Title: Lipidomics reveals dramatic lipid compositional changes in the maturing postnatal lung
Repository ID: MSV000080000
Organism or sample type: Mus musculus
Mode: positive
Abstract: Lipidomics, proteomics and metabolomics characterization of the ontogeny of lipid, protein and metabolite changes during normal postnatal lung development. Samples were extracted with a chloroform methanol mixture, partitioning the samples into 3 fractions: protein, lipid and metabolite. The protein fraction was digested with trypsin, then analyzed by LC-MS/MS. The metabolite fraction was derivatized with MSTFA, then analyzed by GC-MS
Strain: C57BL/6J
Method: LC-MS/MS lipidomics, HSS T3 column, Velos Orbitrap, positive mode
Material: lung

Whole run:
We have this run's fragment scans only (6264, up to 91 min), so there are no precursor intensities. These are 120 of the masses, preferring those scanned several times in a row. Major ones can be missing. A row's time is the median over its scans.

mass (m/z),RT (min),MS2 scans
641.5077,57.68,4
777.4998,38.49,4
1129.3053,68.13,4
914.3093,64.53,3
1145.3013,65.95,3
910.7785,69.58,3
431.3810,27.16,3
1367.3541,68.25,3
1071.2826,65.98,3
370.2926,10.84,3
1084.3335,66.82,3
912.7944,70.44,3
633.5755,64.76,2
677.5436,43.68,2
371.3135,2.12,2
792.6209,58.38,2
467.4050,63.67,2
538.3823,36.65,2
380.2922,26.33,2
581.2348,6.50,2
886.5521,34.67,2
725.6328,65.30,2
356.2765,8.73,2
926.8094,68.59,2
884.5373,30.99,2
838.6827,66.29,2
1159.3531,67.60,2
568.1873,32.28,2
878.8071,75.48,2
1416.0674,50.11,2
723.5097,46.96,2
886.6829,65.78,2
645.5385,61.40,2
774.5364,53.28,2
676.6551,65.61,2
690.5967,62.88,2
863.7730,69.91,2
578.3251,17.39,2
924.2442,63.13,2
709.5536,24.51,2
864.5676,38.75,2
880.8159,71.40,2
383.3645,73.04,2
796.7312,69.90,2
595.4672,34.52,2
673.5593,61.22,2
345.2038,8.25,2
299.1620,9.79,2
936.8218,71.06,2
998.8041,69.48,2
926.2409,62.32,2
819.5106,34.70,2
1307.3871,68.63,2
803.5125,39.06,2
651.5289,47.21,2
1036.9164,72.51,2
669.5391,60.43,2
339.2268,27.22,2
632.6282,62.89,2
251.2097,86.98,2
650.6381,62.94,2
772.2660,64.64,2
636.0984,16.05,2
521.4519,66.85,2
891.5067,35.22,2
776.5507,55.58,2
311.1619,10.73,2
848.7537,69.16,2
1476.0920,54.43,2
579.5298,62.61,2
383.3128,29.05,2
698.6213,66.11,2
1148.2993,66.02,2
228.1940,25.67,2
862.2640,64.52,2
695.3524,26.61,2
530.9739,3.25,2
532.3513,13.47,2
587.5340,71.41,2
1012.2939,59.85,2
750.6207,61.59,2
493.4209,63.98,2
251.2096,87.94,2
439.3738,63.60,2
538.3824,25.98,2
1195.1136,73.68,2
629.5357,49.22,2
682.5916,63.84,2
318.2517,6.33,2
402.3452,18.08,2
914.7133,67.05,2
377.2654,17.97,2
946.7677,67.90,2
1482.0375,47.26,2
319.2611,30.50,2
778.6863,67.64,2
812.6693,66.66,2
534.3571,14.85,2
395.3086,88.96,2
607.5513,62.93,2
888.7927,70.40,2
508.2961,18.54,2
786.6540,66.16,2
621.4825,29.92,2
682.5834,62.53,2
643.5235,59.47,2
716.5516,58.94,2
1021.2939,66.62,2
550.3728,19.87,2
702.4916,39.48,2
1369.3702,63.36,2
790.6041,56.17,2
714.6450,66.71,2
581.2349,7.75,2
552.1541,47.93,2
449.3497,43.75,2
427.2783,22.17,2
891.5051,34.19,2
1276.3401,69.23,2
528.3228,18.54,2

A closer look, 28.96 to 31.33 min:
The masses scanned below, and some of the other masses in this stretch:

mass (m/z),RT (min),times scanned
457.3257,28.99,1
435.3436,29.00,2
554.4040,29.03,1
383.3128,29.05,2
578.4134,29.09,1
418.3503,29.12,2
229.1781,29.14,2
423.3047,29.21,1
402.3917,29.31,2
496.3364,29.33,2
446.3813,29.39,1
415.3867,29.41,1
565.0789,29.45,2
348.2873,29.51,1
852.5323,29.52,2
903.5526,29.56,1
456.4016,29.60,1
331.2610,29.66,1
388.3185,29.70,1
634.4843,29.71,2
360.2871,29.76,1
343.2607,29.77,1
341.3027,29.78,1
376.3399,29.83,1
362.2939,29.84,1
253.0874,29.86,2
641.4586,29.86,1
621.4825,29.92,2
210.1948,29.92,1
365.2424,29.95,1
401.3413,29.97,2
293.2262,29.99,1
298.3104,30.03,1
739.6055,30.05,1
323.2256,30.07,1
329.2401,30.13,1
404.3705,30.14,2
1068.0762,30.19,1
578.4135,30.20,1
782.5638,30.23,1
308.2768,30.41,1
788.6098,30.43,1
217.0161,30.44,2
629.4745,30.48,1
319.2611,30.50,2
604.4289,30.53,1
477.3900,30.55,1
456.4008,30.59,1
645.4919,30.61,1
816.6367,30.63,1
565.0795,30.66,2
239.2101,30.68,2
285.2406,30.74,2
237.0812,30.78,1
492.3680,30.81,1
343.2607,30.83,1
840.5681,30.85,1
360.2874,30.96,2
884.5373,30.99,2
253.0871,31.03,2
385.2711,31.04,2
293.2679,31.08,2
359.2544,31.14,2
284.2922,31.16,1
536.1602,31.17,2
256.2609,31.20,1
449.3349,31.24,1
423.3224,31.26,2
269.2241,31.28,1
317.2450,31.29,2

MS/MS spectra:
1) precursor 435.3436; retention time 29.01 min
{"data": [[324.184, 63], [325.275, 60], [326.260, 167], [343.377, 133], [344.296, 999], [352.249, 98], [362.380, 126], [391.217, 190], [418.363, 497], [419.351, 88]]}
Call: Ion formula C27H47O4+; adduct and structure open. A better scan would help confirm this. Some main peaks are unassigned, so the spectrum may be mixed.

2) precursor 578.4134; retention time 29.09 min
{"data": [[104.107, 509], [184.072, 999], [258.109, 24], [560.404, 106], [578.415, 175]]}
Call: lysophosphatidylcholine; LPC 22:1; C30H60NO7P; [M+H]+. Double-bond position and branching are not determined.
Assigned peaks: 578.415 precursor; 560.404 C30H59NO6P+ (H2O lost); 184.072 C5H15NO4P+; 104.107 C5H14NO+

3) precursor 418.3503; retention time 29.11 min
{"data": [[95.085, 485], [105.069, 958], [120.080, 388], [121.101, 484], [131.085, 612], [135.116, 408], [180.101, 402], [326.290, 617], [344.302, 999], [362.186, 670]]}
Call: Low-mass fragments fit 135.116 C10H15+, 131.085 C10H11+, 121.101 C9H13+, 120.080 C8H10N+, 105.069 C8H9+, 95.085 C7H11+. No confident formula. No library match.

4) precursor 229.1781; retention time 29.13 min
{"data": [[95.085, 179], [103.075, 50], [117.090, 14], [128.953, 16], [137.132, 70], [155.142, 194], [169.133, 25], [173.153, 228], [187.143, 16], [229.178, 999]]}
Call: Tentatively the lipid MG 10:0 (C13H26O4, [M+H-H2O]+). (p = 0.65).
Assigned peaks: 229.178 precursor; 173.153 C10H21O2+ (C3H4O lost); 155.142 C10H19O+ (C3H6O2 lost); 137.132 C10H17+ (C3H8O3 lost); 117.090 C6H13O2+ (C7H12O lost); 103.075 C5H11O2+ (C8H14O lost); 95.085 C7H11+ (C6H14O3 lost)

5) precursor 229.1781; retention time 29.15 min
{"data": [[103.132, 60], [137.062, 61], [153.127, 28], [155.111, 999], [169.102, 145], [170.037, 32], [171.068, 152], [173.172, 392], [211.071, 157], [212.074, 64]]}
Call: Ion formula C13H25O3+; adduct and structure open. A better scan would help confirm this. Some main peaks are unassigned, so the spectrum may be mixed.

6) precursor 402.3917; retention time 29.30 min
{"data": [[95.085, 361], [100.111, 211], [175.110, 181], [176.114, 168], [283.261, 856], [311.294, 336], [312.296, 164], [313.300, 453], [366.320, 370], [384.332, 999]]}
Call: Low-mass fragments fit 100.111 C6H14N+, 95.085 C7H11+. No confident formula. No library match.

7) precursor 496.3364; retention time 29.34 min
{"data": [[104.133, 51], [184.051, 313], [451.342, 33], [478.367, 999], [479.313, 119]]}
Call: Ion formula C24H51NO7P+; adduct and structure open. A better scan would help confirm this. Some main peaks are unassigned, so the spectrum may be mixed.

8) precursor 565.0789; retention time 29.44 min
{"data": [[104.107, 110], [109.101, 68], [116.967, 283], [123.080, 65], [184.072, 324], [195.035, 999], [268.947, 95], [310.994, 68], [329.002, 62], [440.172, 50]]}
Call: Low-mass fragments fit 123.080 C8H11O+, 104.107 C5H14NO+. No confident formula. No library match.

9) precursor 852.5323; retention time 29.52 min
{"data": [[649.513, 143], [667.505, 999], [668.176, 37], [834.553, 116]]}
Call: Likely formula C46H78NO11P ([M+H]+, ion C46H79NO11P+). A better scan would help confirm this. (p = 0.78)

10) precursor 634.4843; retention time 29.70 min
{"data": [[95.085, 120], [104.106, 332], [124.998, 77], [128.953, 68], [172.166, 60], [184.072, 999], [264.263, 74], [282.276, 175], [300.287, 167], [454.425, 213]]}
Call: Precursor loses C6H12O6 to 454.425. Low-mass fragments fit 104.106 C5H14NO+, 95.085 C7H11+. No confident formula. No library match.

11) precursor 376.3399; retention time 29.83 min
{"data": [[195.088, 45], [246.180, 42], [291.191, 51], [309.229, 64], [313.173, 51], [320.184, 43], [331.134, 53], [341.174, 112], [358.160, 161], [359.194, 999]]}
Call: Best ion formula, uncertain: C21H46NO4+. A better scan would help confirm this. Some main peaks are unassigned, so the spectrum may be mixed.

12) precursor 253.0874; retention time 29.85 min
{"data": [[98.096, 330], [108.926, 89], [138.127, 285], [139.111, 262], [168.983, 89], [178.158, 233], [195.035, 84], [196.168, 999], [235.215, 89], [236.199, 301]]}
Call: Low-mass fragments fit 139.111 C9H15O+. No confident formula. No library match.

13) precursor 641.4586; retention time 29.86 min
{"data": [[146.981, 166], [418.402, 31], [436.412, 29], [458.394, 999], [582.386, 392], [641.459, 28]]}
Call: Likely formula C33H67N2O6P ([M+Na]+, ion C33H67N2NaO6P+). (p = 0.98).
Assigned peaks: 641.459 precursor; 582.386 C30H58NNaO6P+ (C3H9N lost); 458.394 C28H53NNaO2+ (C5H14NO4P lost); 146.981 C2H5NaO4P+

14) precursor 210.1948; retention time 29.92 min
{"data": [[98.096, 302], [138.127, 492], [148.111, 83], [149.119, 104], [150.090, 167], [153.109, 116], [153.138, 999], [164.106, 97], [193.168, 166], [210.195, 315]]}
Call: Likely formula C12H23N3 ([M+H]+, ion C12H24N3+). (p = 0.84).
Assigned peaks: 210.195 precursor; 193.168 C12H21N2+ (NH3 lost); 153.138 C9H17N2+ (C3H7N lost); 149.119 C10H15N+•; 138.127 C9H16N+ (C3H8N2 lost); 98.096 C6H12N+ (C6H12N2 lost)

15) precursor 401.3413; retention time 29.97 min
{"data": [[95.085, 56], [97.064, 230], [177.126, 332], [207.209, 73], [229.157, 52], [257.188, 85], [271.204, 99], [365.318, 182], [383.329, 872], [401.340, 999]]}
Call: Low-mass fragments fit 97.064 C6H9O+, 95.085 C7H11+. No confident formula. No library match.

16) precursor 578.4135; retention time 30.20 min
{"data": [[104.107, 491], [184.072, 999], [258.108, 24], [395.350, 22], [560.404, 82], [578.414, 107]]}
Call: Fragments are those of a lysophosphatidylcholine. Mass fits LPC 22:1, C30H60NO7P, as [M+H]+.
Assigned peaks: 578.414 precursor; 560.404 C30H59NO6P+ (H2O lost); 184.072 C5H15NO4P+; 104.107 C5H14NO+

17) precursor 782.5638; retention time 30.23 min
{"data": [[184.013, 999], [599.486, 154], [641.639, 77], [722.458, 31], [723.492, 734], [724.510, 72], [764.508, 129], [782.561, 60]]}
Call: Best ion formula, uncertain: C44H81NO8P+. A better scan would help confirm this. (p = 0.70).
Assigned peaks: 782.561 precursor; 723.492 C41H72O8P+ (C3H9N lost)

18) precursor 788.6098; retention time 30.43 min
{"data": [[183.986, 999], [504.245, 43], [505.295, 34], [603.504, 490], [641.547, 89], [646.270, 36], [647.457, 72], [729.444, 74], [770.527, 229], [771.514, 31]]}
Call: Best ion formula, uncertain: C44H87NO8P+.

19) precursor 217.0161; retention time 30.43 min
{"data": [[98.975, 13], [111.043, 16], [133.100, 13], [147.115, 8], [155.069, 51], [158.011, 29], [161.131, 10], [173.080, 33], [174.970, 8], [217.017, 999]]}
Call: Precursor loses C3H6 to 174.970. No confident formula. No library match.

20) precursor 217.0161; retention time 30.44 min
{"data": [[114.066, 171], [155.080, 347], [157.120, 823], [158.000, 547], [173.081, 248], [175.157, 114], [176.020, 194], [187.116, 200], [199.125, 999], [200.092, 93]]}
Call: No confident formula. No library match.

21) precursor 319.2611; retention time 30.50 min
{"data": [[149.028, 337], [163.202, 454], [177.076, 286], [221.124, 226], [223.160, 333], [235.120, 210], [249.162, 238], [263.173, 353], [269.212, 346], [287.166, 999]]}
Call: Best ion formula, uncertain: C21H35O2+. Some main peaks are unassigned, so the spectrum may be mixed.

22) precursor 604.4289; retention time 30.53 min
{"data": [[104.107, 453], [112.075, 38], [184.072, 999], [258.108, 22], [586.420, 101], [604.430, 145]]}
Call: lysophosphatidylcholine; LPC 24:2; C32H62NO7P; [M+H]+. The chain is known only by its carbons and double bonds.
Assigned peaks: 604.430 precursor; 586.420 C32H61NO6P+ (H2O lost); 184.072 C5H15NO4P+; 104.107 C5H14NO+

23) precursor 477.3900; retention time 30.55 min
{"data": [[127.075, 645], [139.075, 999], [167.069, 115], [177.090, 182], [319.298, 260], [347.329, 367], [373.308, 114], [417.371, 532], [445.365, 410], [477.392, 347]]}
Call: Ion formula C30H53O4+; adduct and structure open. (p = 0.99).
Assigned peaks: 477.392 precursor; 445.365 C29H49O3+ (CH4O lost); 417.371 C28H49O2+ (C2H4O2 lost); 373.308 C25H41O2+ (C5H12O2 lost); 347.329 C24H43O+ (C6H10O3 lost); 319.298 C22H39O+ (C8H14O3 lost); 177.090 C11H13O2+; 167.069 C9H11O3+; 139.075 C8H11O2+; 127.075 C7H11O2+

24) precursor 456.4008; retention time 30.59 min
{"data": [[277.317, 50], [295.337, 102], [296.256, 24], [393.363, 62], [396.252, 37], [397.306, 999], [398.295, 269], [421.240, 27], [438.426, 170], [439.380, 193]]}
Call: Best ion formula, uncertain: C27H54NO4+. Some main peaks are unassigned, so the spectrum may be mixed.

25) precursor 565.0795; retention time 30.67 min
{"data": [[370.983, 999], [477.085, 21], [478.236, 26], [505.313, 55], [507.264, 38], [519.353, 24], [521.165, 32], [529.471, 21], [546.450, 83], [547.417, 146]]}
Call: Best ion formula, uncertain: C16H27N2O16P2+.

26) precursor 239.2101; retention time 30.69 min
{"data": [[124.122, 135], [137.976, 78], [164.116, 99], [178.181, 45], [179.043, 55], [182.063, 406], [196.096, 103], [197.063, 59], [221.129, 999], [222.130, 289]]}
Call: Ion formula C14H27N2O+; adduct and structure open. A better scan would help confirm this. Some main peaks are unassigned, so the spectrum may be mixed.

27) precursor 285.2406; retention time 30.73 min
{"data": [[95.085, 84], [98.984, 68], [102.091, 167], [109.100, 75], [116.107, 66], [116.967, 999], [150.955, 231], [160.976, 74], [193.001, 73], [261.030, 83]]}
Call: Low-mass fragments fit 109.100 C8H13+, 95.085 C7H11+. No confident formula. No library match.

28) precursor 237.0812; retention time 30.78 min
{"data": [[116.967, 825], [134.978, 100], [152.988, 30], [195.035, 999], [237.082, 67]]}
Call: Likely inorganic or metal-containing ion. (p = 0.93)

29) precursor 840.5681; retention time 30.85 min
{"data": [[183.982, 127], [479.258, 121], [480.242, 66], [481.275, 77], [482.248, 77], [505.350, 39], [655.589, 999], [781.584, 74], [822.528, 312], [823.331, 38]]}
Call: Best ion formula, uncertain: C46H83NO10P+.
Assigned peaks: 482.248 C21H41NO9P+

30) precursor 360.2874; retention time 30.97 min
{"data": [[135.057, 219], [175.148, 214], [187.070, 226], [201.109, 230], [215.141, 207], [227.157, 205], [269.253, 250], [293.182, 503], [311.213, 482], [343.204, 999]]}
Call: Ion formula C23H38NO2+; adduct and structure open. A better scan would help confirm this. Some main peaks are unassigned, so the spectrum may be mixed.

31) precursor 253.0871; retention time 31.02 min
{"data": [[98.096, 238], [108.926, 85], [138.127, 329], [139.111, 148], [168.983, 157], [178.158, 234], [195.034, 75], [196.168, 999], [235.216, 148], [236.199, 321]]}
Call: Low-mass fragments fit 139.111 C9H15O+. No confident formula. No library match.

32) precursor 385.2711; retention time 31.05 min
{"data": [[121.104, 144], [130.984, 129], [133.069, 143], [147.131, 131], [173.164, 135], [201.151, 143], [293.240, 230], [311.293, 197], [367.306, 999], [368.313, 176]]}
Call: Ion formula C25H37O3+; adduct and structure open. A better scan would help confirm this. Some main peaks are unassigned, so the spectrum may be mixed.

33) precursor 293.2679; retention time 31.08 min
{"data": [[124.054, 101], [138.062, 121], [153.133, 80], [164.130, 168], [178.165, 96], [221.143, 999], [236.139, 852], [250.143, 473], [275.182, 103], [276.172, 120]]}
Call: Ion formula C17H33N4+; adduct and structure open. A better scan would help confirm this. Some main peaks are unassigned, so the spectrum may be mixed.

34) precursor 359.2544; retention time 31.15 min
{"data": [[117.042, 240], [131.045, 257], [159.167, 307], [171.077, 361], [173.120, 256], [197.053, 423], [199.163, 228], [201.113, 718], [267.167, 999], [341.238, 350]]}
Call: Ion formula C23H35O3+; adduct and structure open. A better scan would help confirm this. Some main peaks are unassigned, so the spectrum may be mixed.

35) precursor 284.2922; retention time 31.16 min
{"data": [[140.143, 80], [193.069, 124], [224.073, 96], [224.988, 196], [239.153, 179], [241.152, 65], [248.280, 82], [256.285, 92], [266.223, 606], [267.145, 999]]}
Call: Best ion formula, uncertain: C18H38NO+. Some main peaks are unassigned, so the spectrum may be mixed.

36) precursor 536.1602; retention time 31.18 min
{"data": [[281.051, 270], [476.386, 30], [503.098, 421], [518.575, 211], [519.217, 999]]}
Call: Likely siloxane background ion. A better scan would help confirm this. (p = 0.93)

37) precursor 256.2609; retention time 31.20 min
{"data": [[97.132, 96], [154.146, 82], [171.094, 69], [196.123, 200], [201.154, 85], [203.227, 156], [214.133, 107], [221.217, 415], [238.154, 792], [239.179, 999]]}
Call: Best ion formula, uncertain: C16H34NO+. A better scan would help confirm this. Some main peaks are unassigned, so the spectrum may be mixed.

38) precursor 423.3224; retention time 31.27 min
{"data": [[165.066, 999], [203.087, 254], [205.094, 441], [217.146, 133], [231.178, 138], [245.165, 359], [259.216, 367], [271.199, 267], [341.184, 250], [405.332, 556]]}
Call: Ion formula C29H43O2+; adduct and structure open. A better scan would help confirm this. Some main peaks are unassigned, so the spectrum may be mixed.

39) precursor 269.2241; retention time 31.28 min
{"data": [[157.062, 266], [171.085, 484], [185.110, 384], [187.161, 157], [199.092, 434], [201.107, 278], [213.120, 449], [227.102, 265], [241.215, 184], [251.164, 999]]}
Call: Best ion formula, uncertain: C20H29+. Another ion of the same compound would help confirm this. Some main peaks are unassigned, so the spectrum may be mixed.

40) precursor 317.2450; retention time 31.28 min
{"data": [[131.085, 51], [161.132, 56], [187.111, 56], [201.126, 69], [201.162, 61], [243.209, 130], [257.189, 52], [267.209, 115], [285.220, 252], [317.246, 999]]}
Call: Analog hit: FA 20:4 methyl ester | [M+H]+ | delta -2.0157 | -H2. Ion C21H33O2+, neutral C21H32O2. Most simply two fewer hydrogens (one more ring or double bond), position undetermined. The link is tentative.
Assigned peaks: 317.246 precursor; 285.220 C20H29O+ (CH4O lost); 267.209 C20H27+; 257.189 C18H25O+ (C3H8O lost); 243.209 C18H27+ (C3H6O2 lost); 201.162 C15H21+ (C6H12O2 lost); 201.126 C14H17O+ (C7H16O lost); 187.111 C13H15O+ (C8H18O lost); 161.132 C12H17+ (C9H16O2 lost); 131.085 C10H11+ (C11H22O2 lost)

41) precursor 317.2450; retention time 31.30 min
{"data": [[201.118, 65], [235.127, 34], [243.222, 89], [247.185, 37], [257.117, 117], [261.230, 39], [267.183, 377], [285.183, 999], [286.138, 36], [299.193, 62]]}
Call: Ion formula C21H33O2+; adduct and structure open. A better scan would help confirm this. Some main peaks are unassigned, so the spectrum may be mixed.

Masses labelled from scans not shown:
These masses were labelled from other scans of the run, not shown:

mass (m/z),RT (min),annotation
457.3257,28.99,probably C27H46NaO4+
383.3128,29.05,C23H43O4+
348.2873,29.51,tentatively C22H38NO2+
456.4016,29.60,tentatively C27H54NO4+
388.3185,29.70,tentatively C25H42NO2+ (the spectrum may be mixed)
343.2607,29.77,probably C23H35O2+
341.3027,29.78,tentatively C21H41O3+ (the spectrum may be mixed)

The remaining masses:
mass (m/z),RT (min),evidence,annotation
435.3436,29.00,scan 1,probably C27H47O4+ (the spectrum may be mixed)
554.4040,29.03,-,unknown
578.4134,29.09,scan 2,"LPC 22:1, C30H60NO7P [M+H]+"
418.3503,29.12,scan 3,unknown
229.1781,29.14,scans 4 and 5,"tentatively MG 10:0, C13H26O4 [M+H-H2O]+"
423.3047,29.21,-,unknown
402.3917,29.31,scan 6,unknown
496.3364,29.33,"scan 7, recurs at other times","probably C24H51NO7P+ (the spectrum may be mixed) (perhaps background, or a peak's tail)"
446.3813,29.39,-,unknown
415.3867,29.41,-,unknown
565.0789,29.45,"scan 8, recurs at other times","unknown (perhaps background, or a peak's tail)"
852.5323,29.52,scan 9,probably C46H78NO11P [M+H]+
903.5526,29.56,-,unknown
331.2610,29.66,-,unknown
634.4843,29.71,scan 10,unknown
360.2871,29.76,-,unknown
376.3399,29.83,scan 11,tentatively C21H46NO4+ (the spectrum may be mixed)
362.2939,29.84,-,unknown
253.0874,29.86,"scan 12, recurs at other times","unknown (perhaps background, or a peak's tail)"
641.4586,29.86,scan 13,probably C33H67N2O6P [M+Na]+
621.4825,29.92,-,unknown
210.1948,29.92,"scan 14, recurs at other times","probably C12H23N3 [M+H]+ (perhaps background, or a peak's tail)"
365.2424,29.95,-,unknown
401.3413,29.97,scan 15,unknown
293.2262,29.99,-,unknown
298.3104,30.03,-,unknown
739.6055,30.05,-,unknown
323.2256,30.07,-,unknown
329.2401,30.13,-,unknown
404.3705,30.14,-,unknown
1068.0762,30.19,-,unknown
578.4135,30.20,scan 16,"LPC 22:1, C30H60NO7P [M+H]+"
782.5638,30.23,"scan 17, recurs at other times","tentatively C44H81NO8P+ (perhaps background, or a peak's tail)"
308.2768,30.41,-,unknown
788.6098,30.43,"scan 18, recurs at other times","tentatively C44H87NO8P+ (perhaps background, or a peak's tail)"
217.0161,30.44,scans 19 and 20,unknown
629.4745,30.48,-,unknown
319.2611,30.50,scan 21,tentatively C21H35O2+ (the spectrum may be mixed)
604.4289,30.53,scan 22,"LPC 24:2, C32H62NO7P [M+H]+"
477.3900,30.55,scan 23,C30H53O4+
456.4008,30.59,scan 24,tentatively C27H54NO4+ (the spectrum may be mixed)
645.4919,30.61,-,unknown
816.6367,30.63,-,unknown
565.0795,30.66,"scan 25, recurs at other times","tentatively C16H27N2O16P2+ (perhaps background, or a peak's tail)"
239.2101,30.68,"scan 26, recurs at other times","probably C14H27N2O+ (the spectrum may be mixed) (perhaps background, or a peak's tail)"
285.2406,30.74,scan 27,unknown
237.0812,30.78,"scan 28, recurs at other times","probably an inorganic or metal-containing ion (perhaps background, or a peak's tail)"
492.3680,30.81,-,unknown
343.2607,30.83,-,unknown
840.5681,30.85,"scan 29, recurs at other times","tentatively C46H83NO10P+ (perhaps background, or a peak's tail)"
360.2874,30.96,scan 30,probably C23H38NO2+ (the spectrum may be mixed)
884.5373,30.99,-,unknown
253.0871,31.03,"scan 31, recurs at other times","unknown (perhaps background, or a peak's tail)"
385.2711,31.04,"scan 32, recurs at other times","probably C25H37O3+ (the spectrum may be mixed) (perhaps background, or a peak's tail)"
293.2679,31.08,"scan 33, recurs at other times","probably C17H33N4+ (the spectrum may be mixed) (perhaps background, or a peak's tail)"
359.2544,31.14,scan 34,probably C23H35O3+ (the spectrum may be mixed)
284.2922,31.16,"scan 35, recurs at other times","tentatively C18H38NO+ (the spectrum may be mixed) (perhaps background, or a peak's tail)"
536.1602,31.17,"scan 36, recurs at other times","probably a siloxane background ion (perhaps background, or a peak's tail)"
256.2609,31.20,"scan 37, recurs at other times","tentatively C16H34NO+ (the spectrum may be mixed) (perhaps background, or a peak's tail)"
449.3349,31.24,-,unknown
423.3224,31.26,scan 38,probably C29H43O2+ (the spectrum may be mixed)
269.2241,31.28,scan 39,tentatively C20H29+ (the spectrum may be mixed)
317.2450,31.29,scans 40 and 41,probably C21H32O2 [M+H]+